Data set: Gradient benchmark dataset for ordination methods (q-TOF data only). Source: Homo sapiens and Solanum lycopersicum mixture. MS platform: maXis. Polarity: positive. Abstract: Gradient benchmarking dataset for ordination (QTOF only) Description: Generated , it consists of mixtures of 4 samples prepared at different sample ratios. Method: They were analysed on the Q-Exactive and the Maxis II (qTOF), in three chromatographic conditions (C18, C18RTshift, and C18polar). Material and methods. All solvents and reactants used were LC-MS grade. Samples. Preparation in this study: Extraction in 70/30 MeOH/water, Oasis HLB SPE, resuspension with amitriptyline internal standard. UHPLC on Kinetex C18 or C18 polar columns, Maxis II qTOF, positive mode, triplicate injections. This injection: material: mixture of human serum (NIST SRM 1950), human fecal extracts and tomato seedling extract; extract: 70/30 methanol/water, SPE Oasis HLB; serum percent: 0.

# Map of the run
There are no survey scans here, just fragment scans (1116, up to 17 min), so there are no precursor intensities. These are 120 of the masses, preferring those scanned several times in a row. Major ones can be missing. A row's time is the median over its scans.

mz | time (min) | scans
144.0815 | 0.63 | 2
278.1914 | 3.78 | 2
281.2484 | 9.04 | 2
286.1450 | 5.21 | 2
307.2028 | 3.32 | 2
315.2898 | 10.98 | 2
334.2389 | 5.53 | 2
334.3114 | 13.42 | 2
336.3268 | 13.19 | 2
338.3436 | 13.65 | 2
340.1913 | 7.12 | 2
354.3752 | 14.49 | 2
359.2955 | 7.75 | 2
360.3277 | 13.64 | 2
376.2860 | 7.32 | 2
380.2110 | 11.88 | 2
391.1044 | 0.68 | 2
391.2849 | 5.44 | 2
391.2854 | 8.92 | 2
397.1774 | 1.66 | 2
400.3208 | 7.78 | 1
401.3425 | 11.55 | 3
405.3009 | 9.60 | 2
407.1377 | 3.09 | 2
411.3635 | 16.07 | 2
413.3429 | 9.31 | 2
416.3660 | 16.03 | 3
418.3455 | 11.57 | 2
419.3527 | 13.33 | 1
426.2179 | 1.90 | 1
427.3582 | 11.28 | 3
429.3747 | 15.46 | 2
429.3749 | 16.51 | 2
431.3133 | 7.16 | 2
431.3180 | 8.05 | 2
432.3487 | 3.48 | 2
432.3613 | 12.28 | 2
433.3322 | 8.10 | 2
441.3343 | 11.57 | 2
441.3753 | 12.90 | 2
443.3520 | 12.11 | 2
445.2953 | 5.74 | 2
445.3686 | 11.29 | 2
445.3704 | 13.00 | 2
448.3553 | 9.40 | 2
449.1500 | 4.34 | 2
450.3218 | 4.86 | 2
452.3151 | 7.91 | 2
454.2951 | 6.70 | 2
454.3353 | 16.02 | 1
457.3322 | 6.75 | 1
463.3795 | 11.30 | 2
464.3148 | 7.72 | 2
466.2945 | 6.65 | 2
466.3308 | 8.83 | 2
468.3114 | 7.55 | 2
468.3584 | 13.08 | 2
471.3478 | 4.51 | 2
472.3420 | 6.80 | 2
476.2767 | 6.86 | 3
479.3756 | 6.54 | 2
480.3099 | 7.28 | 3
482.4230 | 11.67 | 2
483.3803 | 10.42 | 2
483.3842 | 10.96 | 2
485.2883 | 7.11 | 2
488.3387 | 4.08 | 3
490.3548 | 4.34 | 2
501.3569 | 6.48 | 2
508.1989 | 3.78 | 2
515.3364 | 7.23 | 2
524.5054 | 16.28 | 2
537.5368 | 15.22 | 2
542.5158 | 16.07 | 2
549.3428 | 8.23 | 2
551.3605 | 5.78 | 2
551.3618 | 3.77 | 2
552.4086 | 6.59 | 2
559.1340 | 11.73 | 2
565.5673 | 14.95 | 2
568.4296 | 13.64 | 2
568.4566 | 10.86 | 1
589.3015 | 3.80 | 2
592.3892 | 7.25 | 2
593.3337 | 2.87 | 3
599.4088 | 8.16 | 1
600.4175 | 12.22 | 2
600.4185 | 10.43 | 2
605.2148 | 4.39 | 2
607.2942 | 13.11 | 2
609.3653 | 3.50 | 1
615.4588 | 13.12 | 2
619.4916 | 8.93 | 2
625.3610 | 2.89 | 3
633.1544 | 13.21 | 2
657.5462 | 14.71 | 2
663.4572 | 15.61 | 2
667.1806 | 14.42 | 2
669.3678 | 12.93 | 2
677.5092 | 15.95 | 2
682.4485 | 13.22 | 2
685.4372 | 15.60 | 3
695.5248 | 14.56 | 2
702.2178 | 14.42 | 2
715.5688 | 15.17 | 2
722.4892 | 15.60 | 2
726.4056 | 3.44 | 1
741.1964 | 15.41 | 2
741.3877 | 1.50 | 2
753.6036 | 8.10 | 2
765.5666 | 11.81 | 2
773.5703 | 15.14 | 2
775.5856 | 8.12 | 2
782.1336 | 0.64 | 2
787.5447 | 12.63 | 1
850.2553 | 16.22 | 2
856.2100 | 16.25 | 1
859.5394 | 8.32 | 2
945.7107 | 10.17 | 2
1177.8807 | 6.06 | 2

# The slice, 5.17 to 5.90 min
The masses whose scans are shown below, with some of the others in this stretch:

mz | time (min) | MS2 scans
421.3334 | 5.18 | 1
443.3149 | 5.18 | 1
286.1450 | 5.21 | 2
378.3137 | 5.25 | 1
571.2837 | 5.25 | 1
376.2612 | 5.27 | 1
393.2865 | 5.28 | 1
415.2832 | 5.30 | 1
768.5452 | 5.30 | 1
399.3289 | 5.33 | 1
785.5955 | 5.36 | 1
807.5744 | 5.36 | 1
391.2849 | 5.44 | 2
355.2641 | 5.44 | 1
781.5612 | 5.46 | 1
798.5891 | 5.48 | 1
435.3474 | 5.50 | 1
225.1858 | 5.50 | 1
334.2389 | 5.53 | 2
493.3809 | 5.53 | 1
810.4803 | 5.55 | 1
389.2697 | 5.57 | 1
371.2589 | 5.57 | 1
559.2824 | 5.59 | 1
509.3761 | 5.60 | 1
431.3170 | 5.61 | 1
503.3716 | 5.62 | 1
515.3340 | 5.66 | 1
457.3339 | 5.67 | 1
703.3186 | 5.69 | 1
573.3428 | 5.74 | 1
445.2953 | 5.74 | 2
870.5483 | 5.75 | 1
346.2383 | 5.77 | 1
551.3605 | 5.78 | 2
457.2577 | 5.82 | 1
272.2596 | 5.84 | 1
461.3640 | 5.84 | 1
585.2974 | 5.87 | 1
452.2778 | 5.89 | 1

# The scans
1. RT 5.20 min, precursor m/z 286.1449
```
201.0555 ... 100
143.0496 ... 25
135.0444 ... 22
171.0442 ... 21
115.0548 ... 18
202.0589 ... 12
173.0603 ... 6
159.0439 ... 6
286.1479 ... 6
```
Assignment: Level 2: Piperine | C17H19NO3 | [M+H]+ | O=C(C=CC=Cc1ccc2c(c1)OCO2)N1CCCCC1 No standard was run, so an isomer is possible. Compound class: Alkaloids and derivatives.
Peak assignments:
- 115.0548 C9H7+
- 135.0444 C8H7O2+
- 143.0496 C10H7O+
- 159.0439 C10H7O2+
- 171.0442 C11H7O2+
- 173.0603 C11H9O2+ (*C=CC=Cc1ccc2c(c1)OCO2)
- 201.0555 C12H9O3+ (*C(=O)C=CC=Cc1ccc2c(c1)OCO2)

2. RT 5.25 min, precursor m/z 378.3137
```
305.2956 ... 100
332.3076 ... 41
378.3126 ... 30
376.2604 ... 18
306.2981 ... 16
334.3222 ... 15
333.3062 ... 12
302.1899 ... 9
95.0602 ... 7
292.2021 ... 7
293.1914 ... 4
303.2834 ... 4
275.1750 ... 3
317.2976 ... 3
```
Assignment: Ion formula probably C22H40N3O2+. Estimated probability 0.59.
Ranked candidates for C22H39N3O2 [M+H]+:
- CCCCCCC=CCCCCCCCCNC(Cc1cnc[nH]1)C(=O)O (in silico), p=0.18
- other, p=0.82
Peak assignments:
- 95.0602 C5H7N2+
- 292.2021 C16H26N3O2+ (C6H14 lost)
- 305.2956 C20H37N2+ (C2H3NO2 lost)
- 332.3076 C21H38N3+ (CH2O2 lost)
- 334.3222 C21H40N3+ (CO2 lost)
- 378.3126 precursor

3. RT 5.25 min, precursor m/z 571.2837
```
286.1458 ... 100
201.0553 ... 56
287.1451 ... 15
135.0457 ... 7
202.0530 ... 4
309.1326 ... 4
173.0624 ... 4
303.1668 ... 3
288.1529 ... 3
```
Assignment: Comes out with scan 1, and together they fit one molecule, C17H19NO3, as [M+H]+ there and [2M+H]+ here. That would make the ion C34H39N2O6+.
Peak assignments:
- 201.0553 C12H9O3+
- 286.1458 C17H20NO3+
- 287.1451 C21H19O+

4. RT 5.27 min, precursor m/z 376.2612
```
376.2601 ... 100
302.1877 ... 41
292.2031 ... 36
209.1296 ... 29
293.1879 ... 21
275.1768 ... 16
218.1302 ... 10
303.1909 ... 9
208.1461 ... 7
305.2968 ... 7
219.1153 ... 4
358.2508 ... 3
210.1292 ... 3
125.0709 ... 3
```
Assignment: [M+H]+ of C21H33N3O3; a weak lead is CC(C)(C)C(=O)Nc1cc(NC(=O)C(C)(C)C)cc(NC(=O)C(C)(C)C)c1 or something close to it. Estimated probability 0.52. Likely class: Benzene and substituted derivatives.
Ranked candidates for C21H33N3O3 [M+H]+:
- CC(C)(C)C(=O)Nc1cc(NC(=O)C(C)(C)C)cc(NC(=O)C(C)(C)C)c1, p=0.41
- other, p=0.59
Peak assignments:
- 125.0709 C6H9N2O+
- 208.1461 C13H20O2+•
- 209.1296 C11H17N2O2+
- 275.1768 C16H23N2O2+
- 292.2031 C16H26N3O2+ (C5H8O lost)
- 293.1879 C16H25N2O3+ (C5H9N lost)
- 302.1877 C17H24N3O2+ (C4H10O lost)
- 358.2508 C21H32N3O2+ (H2O lost)
- 376.2601 precursor

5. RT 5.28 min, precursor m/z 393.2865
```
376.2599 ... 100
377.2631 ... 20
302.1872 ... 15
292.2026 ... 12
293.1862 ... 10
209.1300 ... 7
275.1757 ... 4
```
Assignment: Comes out with scan 4, and the two masses fit one molecule, C21H33N3O3, as [M+H]+ there and [M+NH4]+ here. [M+NH4]+ of C21H33N3O3; a weak lead is CC(C)(C)C(=O)Nc1cc(NC(=O)C(C)(C)C)cc(NC(=O)C(C)(C)C)c1 or something close to it. Estimated probability 0.52. Likely class: Benzene and substituted derivatives.
Ranked candidates for C21H33N3O3 [M+NH4]+:
- CC(C)(C)C(=O)Nc1cc(NC(=O)C(C)(C)C)cc(NC(=O)C(C)(C)C)c1, p=0.39
- N-[3,5-bis(2-methylbutanoylamino)phenyl]-2-methylbutanamide, CCC(C)C(=O)Nc1cc(NC(=O)C(C)CC)cc(NC(=O)C(C)CC)c1, p=0.05
- other, p=0.56
Peak assignments:
- 209.1300 C11H17N2O2+
- 292.2026 C16H26N3O2+
- 293.1862 C16H25N2O3+
- 302.1872 C19H26O3+•
- 376.2599 C21H34N3O3+ (NH3 lost)

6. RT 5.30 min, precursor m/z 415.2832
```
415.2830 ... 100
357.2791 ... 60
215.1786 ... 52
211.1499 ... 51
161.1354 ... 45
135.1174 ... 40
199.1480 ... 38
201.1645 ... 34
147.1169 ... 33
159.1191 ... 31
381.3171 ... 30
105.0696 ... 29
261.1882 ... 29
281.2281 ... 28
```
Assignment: [M+Na]+ of C24H40O4; a weak lead is ChenoDeoxyCholic acid, CC(CCC(=O)O)C1CCC2C3C(O)CC4CC(O)CCC4(C)C3CCC12C or something close to it. Estimated probability 0.70. Likely class: Steroids and steroid derivatives.
Ranked candidates for C24H40O4 [M+Na]+:
- ChenoDeoxyCholic acid, CC(CCC(=O)O)C1CCC2C3C(O)CC4CC(O)CCC4(C)C3CCC12C, p=0.11
- Deoxycholic acid, CC(CCC(=O)O)C1CCC2C3CCC4CC(O)CCC4(C)C3CC(O)C12C, p=0.06
- other, p=0.83
Peak assignments:
- 105.0696 C8H9+
- 135.1174 C10H15+
- 147.1169 C11H15+
- 199.1480 C15H19+
- 201.1645 C15H21+
- 281.2281 C21H29+
- 415.2830 precursor

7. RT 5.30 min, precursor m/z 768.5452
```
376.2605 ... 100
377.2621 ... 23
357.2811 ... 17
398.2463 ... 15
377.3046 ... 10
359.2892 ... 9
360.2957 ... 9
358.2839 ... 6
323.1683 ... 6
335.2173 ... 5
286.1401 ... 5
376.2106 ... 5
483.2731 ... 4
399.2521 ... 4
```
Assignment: Ion formula probably C42H70N7O6+. Another ion of the same compound would help confirm this. Estimated probability 0.69.
Peak assignments:
- 323.1683 C10H23N6O6+
- 335.2173 C15H31N2O6+
- 357.2811 C24H37O2+
- 360.2957 C17H38N5O3+
- 376.2605 C21H34N3O3+

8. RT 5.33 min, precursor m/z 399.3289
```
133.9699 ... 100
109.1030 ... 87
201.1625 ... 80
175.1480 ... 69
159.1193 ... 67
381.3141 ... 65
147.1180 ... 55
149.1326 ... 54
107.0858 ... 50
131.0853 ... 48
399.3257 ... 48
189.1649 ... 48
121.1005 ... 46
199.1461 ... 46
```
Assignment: Ion formula probably C27H43O2+. A better scan would help confirm this.

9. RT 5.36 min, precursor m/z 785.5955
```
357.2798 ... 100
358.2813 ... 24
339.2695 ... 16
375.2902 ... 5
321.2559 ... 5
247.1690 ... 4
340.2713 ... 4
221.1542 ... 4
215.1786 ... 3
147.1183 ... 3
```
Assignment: Appears at about the same time as scan 6, and the two masses fit one molecule, C24H40O4, as [M+Na]+ there and [2M+H]+ here. That would make the ion C48H81O8+.
Peak assignments:
- 221.1542 C14H21O2+
- 247.1690 C16H23O2+
- 339.2695 C24H35O+
- 357.2798 C24H37O2+
- 375.2902 C24H39O3+

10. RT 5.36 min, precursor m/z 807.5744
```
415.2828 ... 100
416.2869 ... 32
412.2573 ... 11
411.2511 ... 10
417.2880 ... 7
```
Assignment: Comes out with scan 6, and together they fit one molecule, C24H40O4, as [M+Na]+ there and [2M+Na]+ here. The ion is then C48H80NaO8+.
Peak assignments:
- 411.2511 C24H36NaO4+
- 412.2573 C24H37NaO4+•

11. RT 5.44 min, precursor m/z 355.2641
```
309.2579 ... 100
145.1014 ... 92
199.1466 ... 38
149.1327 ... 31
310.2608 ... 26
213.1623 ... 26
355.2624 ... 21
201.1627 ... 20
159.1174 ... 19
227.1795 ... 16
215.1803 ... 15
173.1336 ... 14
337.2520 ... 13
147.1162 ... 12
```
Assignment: Ion formula C24H35O2+; adduct and structure open. Estimated probability 1.00. Likely class: Steroids and steroid derivatives. Possibly formed in the source.
Peak assignments:
- 145.1014 C11H13+
- 147.1162 C11H15+
- 149.1327 C11H17+
- 159.1174 C12H15+
- 173.1336 C13H17+
- 215.1803 C16H23+
- 227.1795 C17H23+
- 309.2579 C23H33+ (CH2O2 lost)
- 337.2520 C24H33O+ (H2O lost)
- 355.2624 precursor

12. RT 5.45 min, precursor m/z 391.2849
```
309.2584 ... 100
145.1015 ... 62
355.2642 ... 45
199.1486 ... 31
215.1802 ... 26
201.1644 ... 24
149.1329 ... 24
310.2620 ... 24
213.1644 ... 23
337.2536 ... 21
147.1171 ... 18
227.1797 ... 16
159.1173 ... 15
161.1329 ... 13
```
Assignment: Neutral formula C24H38O4 ([M+H]+); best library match 12-Ketolithocholic acid, SMILES CC(CCC(=O)O)C1CCC2C3CCC4CC(O)CCC4(C)C3CC(=O)C12C. Belongs to Lipids and lipid-like molecules > Steroids and steroid derivatives.
Peak assignments:
- 145.1015 C11H13+
- 147.1171 C11H15+
- 149.1329 C11H17+
- 159.1173 C12H15+
- 161.1329 C12H17+
- 199.1486 C15H19+
- 201.1644 C15H21+
- 213.1644 C16H21+
- 215.1802 C16H23+
- 227.1797 C17H23+
- 309.2584 C23H33+
- 337.2536 C24H33O+ (3 H2O lost)
- 355.2642 C24H35O2+ (2 H2O lost)

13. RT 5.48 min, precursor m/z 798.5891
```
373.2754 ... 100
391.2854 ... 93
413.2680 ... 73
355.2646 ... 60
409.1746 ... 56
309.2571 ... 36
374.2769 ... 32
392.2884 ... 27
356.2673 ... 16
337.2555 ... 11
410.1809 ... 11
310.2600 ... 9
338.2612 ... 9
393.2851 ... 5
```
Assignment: Comes out with scan 12, and together they fit one molecule, C24H38O4, as [M+H]+ there and [2M+NH4]+ here. [2M+NH4]+ of C24H38O4; a weak lead is 12-Ketolithocholic acid, CC(CCC(=O)O)C1CCC2C3CCC4CC(O)CCC4(C)C3CC(=O)C12C or something close to it. Another ion of the same compound would help confirm this. Estimated probability 0.65.
Peak assignments:
- 309.2571 C23H33+
- 355.2646 C24H35O2+
- 373.2754 C24H37O3+
- 391.2854 C24H39O4+
- 393.2851 C20H41O7+
- 409.1746 C20H27NO8+•
- 413.2680 C26H37O4+

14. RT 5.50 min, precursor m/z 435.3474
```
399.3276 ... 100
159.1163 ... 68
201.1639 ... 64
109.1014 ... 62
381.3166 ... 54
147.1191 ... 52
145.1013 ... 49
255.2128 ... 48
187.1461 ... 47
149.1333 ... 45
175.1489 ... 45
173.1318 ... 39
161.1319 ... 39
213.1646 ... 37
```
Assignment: Ion formula C27H47O4+; adduct and structure open. Estimated probability 1.00. Likely class: Steroids and steroid derivatives.
Peak assignments:
- 109.1014 C8H13+
- 145.1013 C11H13+
- 149.1333 C11H17+
- 159.1163 C12H15+
- 161.1319 C12H17+
- 173.1318 C13H17+
- 175.1489 C13H19+
- 201.1639 C15H21+
- 213.1646 C16H21+
- 381.3166 C27H41O+ (3 H2O lost)
- 399.3276 C27H43O2+ (2 H2O lost)

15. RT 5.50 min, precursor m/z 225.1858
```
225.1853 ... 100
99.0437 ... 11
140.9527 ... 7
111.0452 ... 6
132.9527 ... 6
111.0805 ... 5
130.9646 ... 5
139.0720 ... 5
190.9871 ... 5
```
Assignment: Ion formula probably C14H25O2+.

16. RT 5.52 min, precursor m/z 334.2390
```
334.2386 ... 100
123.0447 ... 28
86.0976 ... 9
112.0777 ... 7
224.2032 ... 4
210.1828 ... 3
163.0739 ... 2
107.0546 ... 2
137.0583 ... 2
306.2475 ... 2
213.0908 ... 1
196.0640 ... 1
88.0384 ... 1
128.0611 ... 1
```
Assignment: Ion formula C20H32NO3+; adduct and structure open. A better scan would help confirm this. Estimated probability 0.93.
Peak assignments:
- 86.0976 C5H12N+
- 123.0447 C7H7O2+
- 334.2386 precursor

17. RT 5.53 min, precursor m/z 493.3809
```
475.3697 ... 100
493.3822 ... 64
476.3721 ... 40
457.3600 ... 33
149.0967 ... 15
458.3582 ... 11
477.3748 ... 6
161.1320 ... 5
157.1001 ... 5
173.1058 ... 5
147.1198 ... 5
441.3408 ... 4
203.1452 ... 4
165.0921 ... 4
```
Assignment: Ion formula probably C32H49N2O2+. Estimated probability 0.51.
Peak assignments:
- 149.0967 C10H13O+
- 161.1320 C12H17+
- 457.3600 C32H45N2+ (2 H2O lost)
- 475.3697 C32H47N2O+ (H2O lost)
- 493.3822 precursor

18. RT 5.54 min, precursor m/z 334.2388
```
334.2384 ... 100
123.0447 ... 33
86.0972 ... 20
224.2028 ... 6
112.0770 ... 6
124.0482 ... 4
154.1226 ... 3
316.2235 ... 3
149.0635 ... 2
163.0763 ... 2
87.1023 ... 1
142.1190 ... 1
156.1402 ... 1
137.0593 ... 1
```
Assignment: Ion C20H32NO3+, likely [M+H]+ of C20H31NO3; structure open. Estimated probability 0.96. Likely class: Piperidines.
Ranked candidates for C20H31NO3 [M+H]+:
- O=C(CCCCCCCCc1ccc(O)c(O)c1)N1CCCCC1 (in silico), p=0.23
- other, p=0.77
Peak assignments:
- 86.0972 C5H12N+
- 123.0447 C7H7O2+
- 137.0593 C8H9O2+
- 154.1226 C9H16NO+
- 163.0763 C10H11O2+
- 334.2384 precursor

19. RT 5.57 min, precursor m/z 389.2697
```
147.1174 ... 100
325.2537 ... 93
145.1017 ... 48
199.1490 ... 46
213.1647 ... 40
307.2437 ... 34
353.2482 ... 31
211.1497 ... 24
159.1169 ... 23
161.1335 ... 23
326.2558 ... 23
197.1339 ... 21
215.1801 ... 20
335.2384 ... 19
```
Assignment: Ion formula C24H37O4+; adduct and structure open. Estimated probability 1.00. Likely class: Steroids and steroid derivatives.
Peak assignments:
- 145.1017 C11H13+
- 147.1174 C11H15+
- 159.1169 C12H15+
- 161.1335 C12H17+
- 197.1339 C15H17+
- 199.1490 C15H19+
- 213.1647 C16H21+
- 215.1801 C16H23+
- 307.2437 C23H31+
- 325.2537 C23H33O+ (CH2O2 + H2O lost)
- 335.2384 C24H31O+ (3 H2O lost)
- 353.2482 C24H33O2+ (2 H2O lost)

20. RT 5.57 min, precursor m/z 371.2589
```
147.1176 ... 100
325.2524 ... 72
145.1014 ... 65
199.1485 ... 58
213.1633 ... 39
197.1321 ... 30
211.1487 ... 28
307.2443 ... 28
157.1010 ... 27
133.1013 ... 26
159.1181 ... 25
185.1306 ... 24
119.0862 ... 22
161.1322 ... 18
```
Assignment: Ion formula C24H35O3+; adduct and structure open. Estimated probability 1.00. Likely class: Steroids and steroid derivatives.
Ranked candidates for C24H34O3 [M+H]+:
- CC(CCC(=O)O)C1CCC2C3C=CC4C=CCCC4(C)C3CC(=O)C12C (in silico), p=0.10
- 3-Oxo-5beta-chola-8(14),11-dien-24-oic Acid, CC(CCC(=O)O)C1CCC2=C3CCC4CC(=O)CCC4(C)C3C=CC21C, p=0.04
- other, p=0.86
Peak assignments:
- 119.0862 C9H11+
- 133.1013 C10H13+
- 145.1014 C11H13+
- 147.1176 C11H15+
- 157.1010 C12H13+
- 161.1322 C12H17+
- 197.1321 C15H17+
- 199.1485 C15H19+
- 211.1487 C16H19+
- 213.1633 C16H21+
- 307.2443 C23H31+ (CH2O2 + H2O lost)
- 325.2524 C23H33O+ (CH2O2 lost)

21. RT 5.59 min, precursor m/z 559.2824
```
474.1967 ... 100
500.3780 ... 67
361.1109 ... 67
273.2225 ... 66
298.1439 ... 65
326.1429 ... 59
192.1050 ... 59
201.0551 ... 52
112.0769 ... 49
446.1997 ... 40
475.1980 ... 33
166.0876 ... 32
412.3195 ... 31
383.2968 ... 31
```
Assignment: Ion formula probably C33H39N2O6+. Estimated probability 0.67.
Ranked candidates for C33H38N2O6 [M+H]+:
- O=C(C1C=CC(c2ccc3c(c2)OCO3)C(C(=O)N2CCCCC2)C1Cc1ccc2c(c1)OCO2)N1CCCCC1 (in silico), p=0.07
- O=C(C1C=CC(c2ccc3c(c2)OCO3)C(Cc2ccc3c(c2)OCO3)C1C(=O)N1CCCCC1)N1CCCCC1 (in silico), p=0.03
- other, p=0.90
Peak assignments:
- 112.0769 C6H10NO+
- 201.0551 C12H9O3+
- 273.2225 C19H29O+
- 298.1439 C18H20NO3+
- 326.1429 C22H18N2O+•
- 446.1997 C30H26N2O2+•

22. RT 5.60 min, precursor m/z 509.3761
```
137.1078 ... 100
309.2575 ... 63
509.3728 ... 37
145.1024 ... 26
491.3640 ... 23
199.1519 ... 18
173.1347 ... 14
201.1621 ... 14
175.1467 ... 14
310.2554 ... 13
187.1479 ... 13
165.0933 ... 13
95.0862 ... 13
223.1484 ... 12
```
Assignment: Losses from the precursor: H2O to 491.3640. Small ions: 137.1078 C8H13N2+, 95.0862 C7H11+. No confident formula. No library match.

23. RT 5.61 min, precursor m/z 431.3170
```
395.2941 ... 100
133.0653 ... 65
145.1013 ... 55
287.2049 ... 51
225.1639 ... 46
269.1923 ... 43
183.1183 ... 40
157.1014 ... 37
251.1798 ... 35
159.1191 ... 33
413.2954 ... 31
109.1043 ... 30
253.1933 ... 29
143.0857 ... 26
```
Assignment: Ion formula C27H43O4+; adduct and structure open. A better scan would help confirm this.

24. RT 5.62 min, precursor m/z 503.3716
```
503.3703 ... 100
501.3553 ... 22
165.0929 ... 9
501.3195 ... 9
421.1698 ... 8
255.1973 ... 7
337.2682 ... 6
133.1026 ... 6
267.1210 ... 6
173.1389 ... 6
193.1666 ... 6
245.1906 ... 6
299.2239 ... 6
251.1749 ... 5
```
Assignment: No confident formula. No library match.

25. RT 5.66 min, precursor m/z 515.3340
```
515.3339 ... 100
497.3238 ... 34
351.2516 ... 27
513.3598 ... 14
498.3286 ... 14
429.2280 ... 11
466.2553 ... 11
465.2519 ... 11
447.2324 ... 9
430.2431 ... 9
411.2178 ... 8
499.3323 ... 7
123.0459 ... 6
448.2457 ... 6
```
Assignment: Ion formula probably C29H48NaO6+. A better scan would help confirm this.

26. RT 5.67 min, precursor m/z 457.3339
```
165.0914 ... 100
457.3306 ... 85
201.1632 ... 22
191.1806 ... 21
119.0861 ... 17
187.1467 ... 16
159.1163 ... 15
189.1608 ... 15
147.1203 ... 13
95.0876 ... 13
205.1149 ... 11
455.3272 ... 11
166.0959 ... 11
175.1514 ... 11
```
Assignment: Ion formula probably C29H45O4+. Estimated probability 0.54.
Peak assignments:
- 119.0861 C9H11+
- 159.1163 C12H15+
- 165.0914 C10H13O2+
- 191.1806 C14H23+
- 201.1632 C15H21+

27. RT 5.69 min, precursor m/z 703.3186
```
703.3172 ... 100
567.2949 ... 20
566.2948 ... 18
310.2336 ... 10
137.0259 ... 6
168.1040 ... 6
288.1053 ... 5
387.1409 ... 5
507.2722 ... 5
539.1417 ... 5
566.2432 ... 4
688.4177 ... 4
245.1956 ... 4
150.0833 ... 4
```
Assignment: Formula C36H40F2N8O5 ([M+H]+), rings plus double bonds: 20. No structure assigned.
Peak assignments:
- 137.0259 C5H2FN4+
- 150.0833 C5H10F2N3+
- 168.1040 C6H15FNO3+
- 703.3172 precursor

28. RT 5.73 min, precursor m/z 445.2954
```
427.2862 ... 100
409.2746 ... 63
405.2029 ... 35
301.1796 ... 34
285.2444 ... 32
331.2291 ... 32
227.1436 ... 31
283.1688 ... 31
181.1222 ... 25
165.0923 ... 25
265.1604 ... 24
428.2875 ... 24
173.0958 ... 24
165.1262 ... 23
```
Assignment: Ion C27H41O5+, likely [M+H]+ of C27H40O5; structure open. Estimated probability 0.89.
Ranked candidates for C27H40O5 [M+H]+:
- CC1CCC2(OC1)OC1CC3C4=C(CC(=O)C3(C)C1C2C)C1(C)CC(O)C(O)CC1CC4, p=0.11
- other, p=0.89
Peak assignments:
- 173.0958 C12H13O+
- 181.1222 C11H17O2+
- 227.1436 C16H19O+
- 283.1688 C19H23O2+
- 285.2444 C17H33O3+
- 301.1796 C19H25O3+
- 331.2291 C21H31O3+
- 409.2746 C27H37O3+ (2 H2O lost)
- 427.2862 C27H39O4+ (H2O lost)

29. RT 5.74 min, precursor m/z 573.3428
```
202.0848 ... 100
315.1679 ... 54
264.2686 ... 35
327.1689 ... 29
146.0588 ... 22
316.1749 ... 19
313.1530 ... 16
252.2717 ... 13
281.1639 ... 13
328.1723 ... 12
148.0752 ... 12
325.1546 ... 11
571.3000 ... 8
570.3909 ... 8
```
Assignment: No confident formula. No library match.

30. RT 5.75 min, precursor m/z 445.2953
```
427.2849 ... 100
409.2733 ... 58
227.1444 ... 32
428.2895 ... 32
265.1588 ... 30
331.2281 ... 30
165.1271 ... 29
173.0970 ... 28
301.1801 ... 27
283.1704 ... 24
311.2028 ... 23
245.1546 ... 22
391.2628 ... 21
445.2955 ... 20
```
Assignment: Ion formula C27H41O5+; adduct and structure open. Estimated probability 0.99.
Peak assignments:
- 165.1271 C11H17O+
- 173.0970 C12H13O+
- 227.1444 C16H19O+
- 245.1546 C16H21O2+
- 283.1704 C19H23O2+
- 301.1801 C19H25O3+
- 311.2028 C21H27O2+
- 331.2281 C21H31O3+
- 391.2628 C27H35O2+ (3 H2O lost)
- 409.2733 C27H37O3+ (2 H2O lost)
- 427.2849 C27H39O4+ (H2O lost)
- 445.2955 precursor

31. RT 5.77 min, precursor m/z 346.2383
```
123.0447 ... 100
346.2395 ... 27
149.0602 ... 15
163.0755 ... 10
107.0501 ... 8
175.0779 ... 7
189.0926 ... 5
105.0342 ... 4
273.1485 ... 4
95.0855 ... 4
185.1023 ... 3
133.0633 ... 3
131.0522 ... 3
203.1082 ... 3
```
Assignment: Ion formula C21H32NO3+; adduct and structure open. Estimated probability 0.99.
Peak assignments:
- 107.0501 C7H7O+
- 123.0447 C7H7O2+
- 149.0602 C9H9O2+
- 163.0755 C10H11O2+
- 346.2395 precursor

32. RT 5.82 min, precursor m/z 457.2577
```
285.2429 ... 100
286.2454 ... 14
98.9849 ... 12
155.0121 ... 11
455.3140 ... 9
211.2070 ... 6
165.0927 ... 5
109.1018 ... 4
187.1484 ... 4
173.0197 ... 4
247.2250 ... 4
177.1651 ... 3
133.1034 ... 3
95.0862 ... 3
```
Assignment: A weak lead: LPG 14:0, C20H41O9P, [M+H]+. Estimated probability 0.65.
Peak assignments:
- 98.9849 H4O4P+
- 109.1018 C8H13+
- 187.1484 C14H19+
- 211.2070 C14H27O+
- 285.2429 C17H33O3+

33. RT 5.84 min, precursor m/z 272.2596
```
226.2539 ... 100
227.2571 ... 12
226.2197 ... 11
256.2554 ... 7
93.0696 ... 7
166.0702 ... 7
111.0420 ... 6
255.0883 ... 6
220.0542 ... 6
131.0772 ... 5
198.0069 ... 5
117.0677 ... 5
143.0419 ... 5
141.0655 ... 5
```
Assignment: Ion C16H34NO2+, likely [M+H]+ of C16H33NO2; structure open. Estimated probability 0.81. Likely class: Carboxylic acids and derivatives.
Ranked candidates for C16H33NO2 [M+H]+:
- 2-(decylamino)-3-methylpentanoic acid, CCCCCCCCCCNC(C(=O)O)C(C)CC, p=0.10
- other, p=0.90
Peak assignments:
- 93.0696 C7H9+
- 226.2539 C15H32N+ (CH2O2 lost)

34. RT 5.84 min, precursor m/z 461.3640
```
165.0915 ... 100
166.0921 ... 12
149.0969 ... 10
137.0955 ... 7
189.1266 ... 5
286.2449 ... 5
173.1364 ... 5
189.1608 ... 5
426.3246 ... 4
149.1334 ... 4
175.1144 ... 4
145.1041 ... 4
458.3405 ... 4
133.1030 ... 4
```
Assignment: [M+H]+ of C29H48O4; a weak lead is 13'-carboxy-alpha-tocopherol, Cc1c(C)c2c(c(C)c1O)CCC(C)(CCCC(C)CCCC(C)CCCC(C)C(=O)O)O2 or something close to it. Estimated probability 0.54. Likely class: Prenol lipids.
Peak assignments:
- 137.0955 C9H13O+
- 149.0969 C10H13O+
- 149.1334 C11H17+
- 165.0915 C10H13O2+

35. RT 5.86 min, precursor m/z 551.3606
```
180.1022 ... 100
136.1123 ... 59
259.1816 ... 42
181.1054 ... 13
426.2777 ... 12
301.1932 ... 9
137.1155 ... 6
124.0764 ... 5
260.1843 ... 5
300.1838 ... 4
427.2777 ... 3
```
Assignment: Small ions: 136.1123 C9H14N+, 124.0764 C7H10NO+. No confident formula. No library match.

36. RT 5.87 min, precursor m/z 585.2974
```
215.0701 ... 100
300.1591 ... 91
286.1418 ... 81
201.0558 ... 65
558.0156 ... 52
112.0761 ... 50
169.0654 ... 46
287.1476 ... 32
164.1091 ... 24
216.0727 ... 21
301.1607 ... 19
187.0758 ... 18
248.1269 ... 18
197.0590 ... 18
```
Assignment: Ion C35H41N2O6+, likely [M+H]+ of C35H40N2O6; structure open. Estimated probability 0.83.
Peak assignments:
- 112.0761 C6H10NO+
- 169.0654 C12H9O+
- 187.0758 C12H11O2+
- 197.0590 C13H9O2+
- 201.0558 C12H9O3+
- 215.0701 C13H11O3+
- 286.1418 C14H22O6+•
- 300.1591 C18H22NO3+

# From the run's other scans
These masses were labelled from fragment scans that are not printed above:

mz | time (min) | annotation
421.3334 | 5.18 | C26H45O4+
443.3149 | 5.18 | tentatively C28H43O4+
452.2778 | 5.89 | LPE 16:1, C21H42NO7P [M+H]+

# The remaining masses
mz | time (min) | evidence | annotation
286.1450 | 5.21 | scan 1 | putatively Piperine, C17H19NO3 [M+H]+
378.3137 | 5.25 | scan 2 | tentatively C22H40N3O2+
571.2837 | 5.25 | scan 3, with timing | probably [2M+H]+ of the molecule that gives 286.1450 (putatively Piperine)
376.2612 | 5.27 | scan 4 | tentatively CC(C)(C)C(=O)Nc1cc(NC(=O)C(C)(C)C)cc(NC(=O)C(C)(C)C)c1 or an isomer, C21H33N3O3 [M+H]+, usually a lab contaminant
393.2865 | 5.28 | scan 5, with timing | probably [M+NH4]+ of the molecule that gives 376.2612 (C21H33N3O3), usually a lab contaminant
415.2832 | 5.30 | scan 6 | tentatively ChenoDeoxyCholic acid or an isomer, C24H40O4 [M+Na]+
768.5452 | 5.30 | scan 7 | tentatively C42H70N7O6+
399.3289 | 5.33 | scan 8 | tentatively C27H43O2+
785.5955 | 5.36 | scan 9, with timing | probably [2M+H]+ of the molecule that gives 415.2832 (tentatively ChenoDeoxyCholic acid or an isomer)
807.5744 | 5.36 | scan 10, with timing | probably [2M+Na]+ of the molecule that gives 415.2832 (tentatively ChenoDeoxyCholic acid or an isomer)
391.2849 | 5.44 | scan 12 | putatively 12-Ketolithocholic acid, C24H38O4 [M+H]+
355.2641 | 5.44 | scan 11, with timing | probably [M+H-2H2O]+ of the molecule that gives 391.2849 (putatively 12-Ketolithocholic acid)
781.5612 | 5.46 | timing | probably [2M+H]+ of the molecule that gives 391.2849 (putatively 12-Ketolithocholic acid)
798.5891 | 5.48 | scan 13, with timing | probably [2M+NH4]+ of the molecule that gives 391.2849 (putatively 12-Ketolithocholic acid)
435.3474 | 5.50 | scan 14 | C27H47O4+
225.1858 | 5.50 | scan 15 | tentatively C14H25O2+
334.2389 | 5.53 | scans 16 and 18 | probably C20H31NO3 [M+H]+
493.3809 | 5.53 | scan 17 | tentatively C32H49N2O2+
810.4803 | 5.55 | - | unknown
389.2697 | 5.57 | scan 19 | C24H37O4+
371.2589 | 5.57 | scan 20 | C24H35O3+
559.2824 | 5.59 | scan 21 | tentatively C33H39N2O6+
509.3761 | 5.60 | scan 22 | unknown
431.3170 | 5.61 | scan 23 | probably C27H43O4+
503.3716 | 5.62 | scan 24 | unknown
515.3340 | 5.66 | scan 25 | tentatively C29H48NaO6+
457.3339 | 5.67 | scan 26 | tentatively C29H45O4+
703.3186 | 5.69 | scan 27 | probably C36H40F2N8O5 [M+H]+
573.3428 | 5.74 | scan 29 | unknown
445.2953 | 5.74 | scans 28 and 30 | probably C27H40O5 [M+H]+
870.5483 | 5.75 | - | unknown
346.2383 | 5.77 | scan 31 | C21H32NO3+
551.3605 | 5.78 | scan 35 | unknown
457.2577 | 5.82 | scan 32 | tentatively LPG 14:0, C20H41O9P [M+H]+
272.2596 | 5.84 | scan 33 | probably C16H33NO2 [M+H]+
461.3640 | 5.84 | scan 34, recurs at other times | tentatively 13'-carboxy-alpha-tocopherol or an isomer, C29H48O4 [M+H]+ (perhaps background, or a peak's tail)
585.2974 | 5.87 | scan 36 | probably C35H40N2O6 [M+H]+

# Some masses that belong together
- At 5.21 min, 2 masses probably come from one molecule, putatively Piperine (C17H19NO3): 286.1450 [M+H]+ and 571.2837 [2M+H]+.
- At 5.27 min, 2 masses probably come from one molecule, tentatively CC(C)(C)C(=O)Nc1cc(NC(=O)C(C)(C)C)cc(NC(=O)C(C)(C)C)c1 or an isomer (C21H33N3O3), usually a lab contaminant: 376.2612 [M+H]+ and 393.2865 [M+NH4]+.
- At 5.30 min, 3 masses probably come from one molecule, tentatively ChenoDeoxyCholic acid or an isomer (C24H40O4): 415.2832 [M+Na]+, 785.5955 [2M+H]+ and 807.5744 [2M+Na]+.
- At 5.44 min, 4 masses probably come from one molecule, putatively 12-Ketolithocholic acid (C24H38O4): 391.2849 [M+H]+, 355.2641 [M+H-2H2O]+, 781.5612 [2M+H]+ and 798.5891 [2M+NH4]+.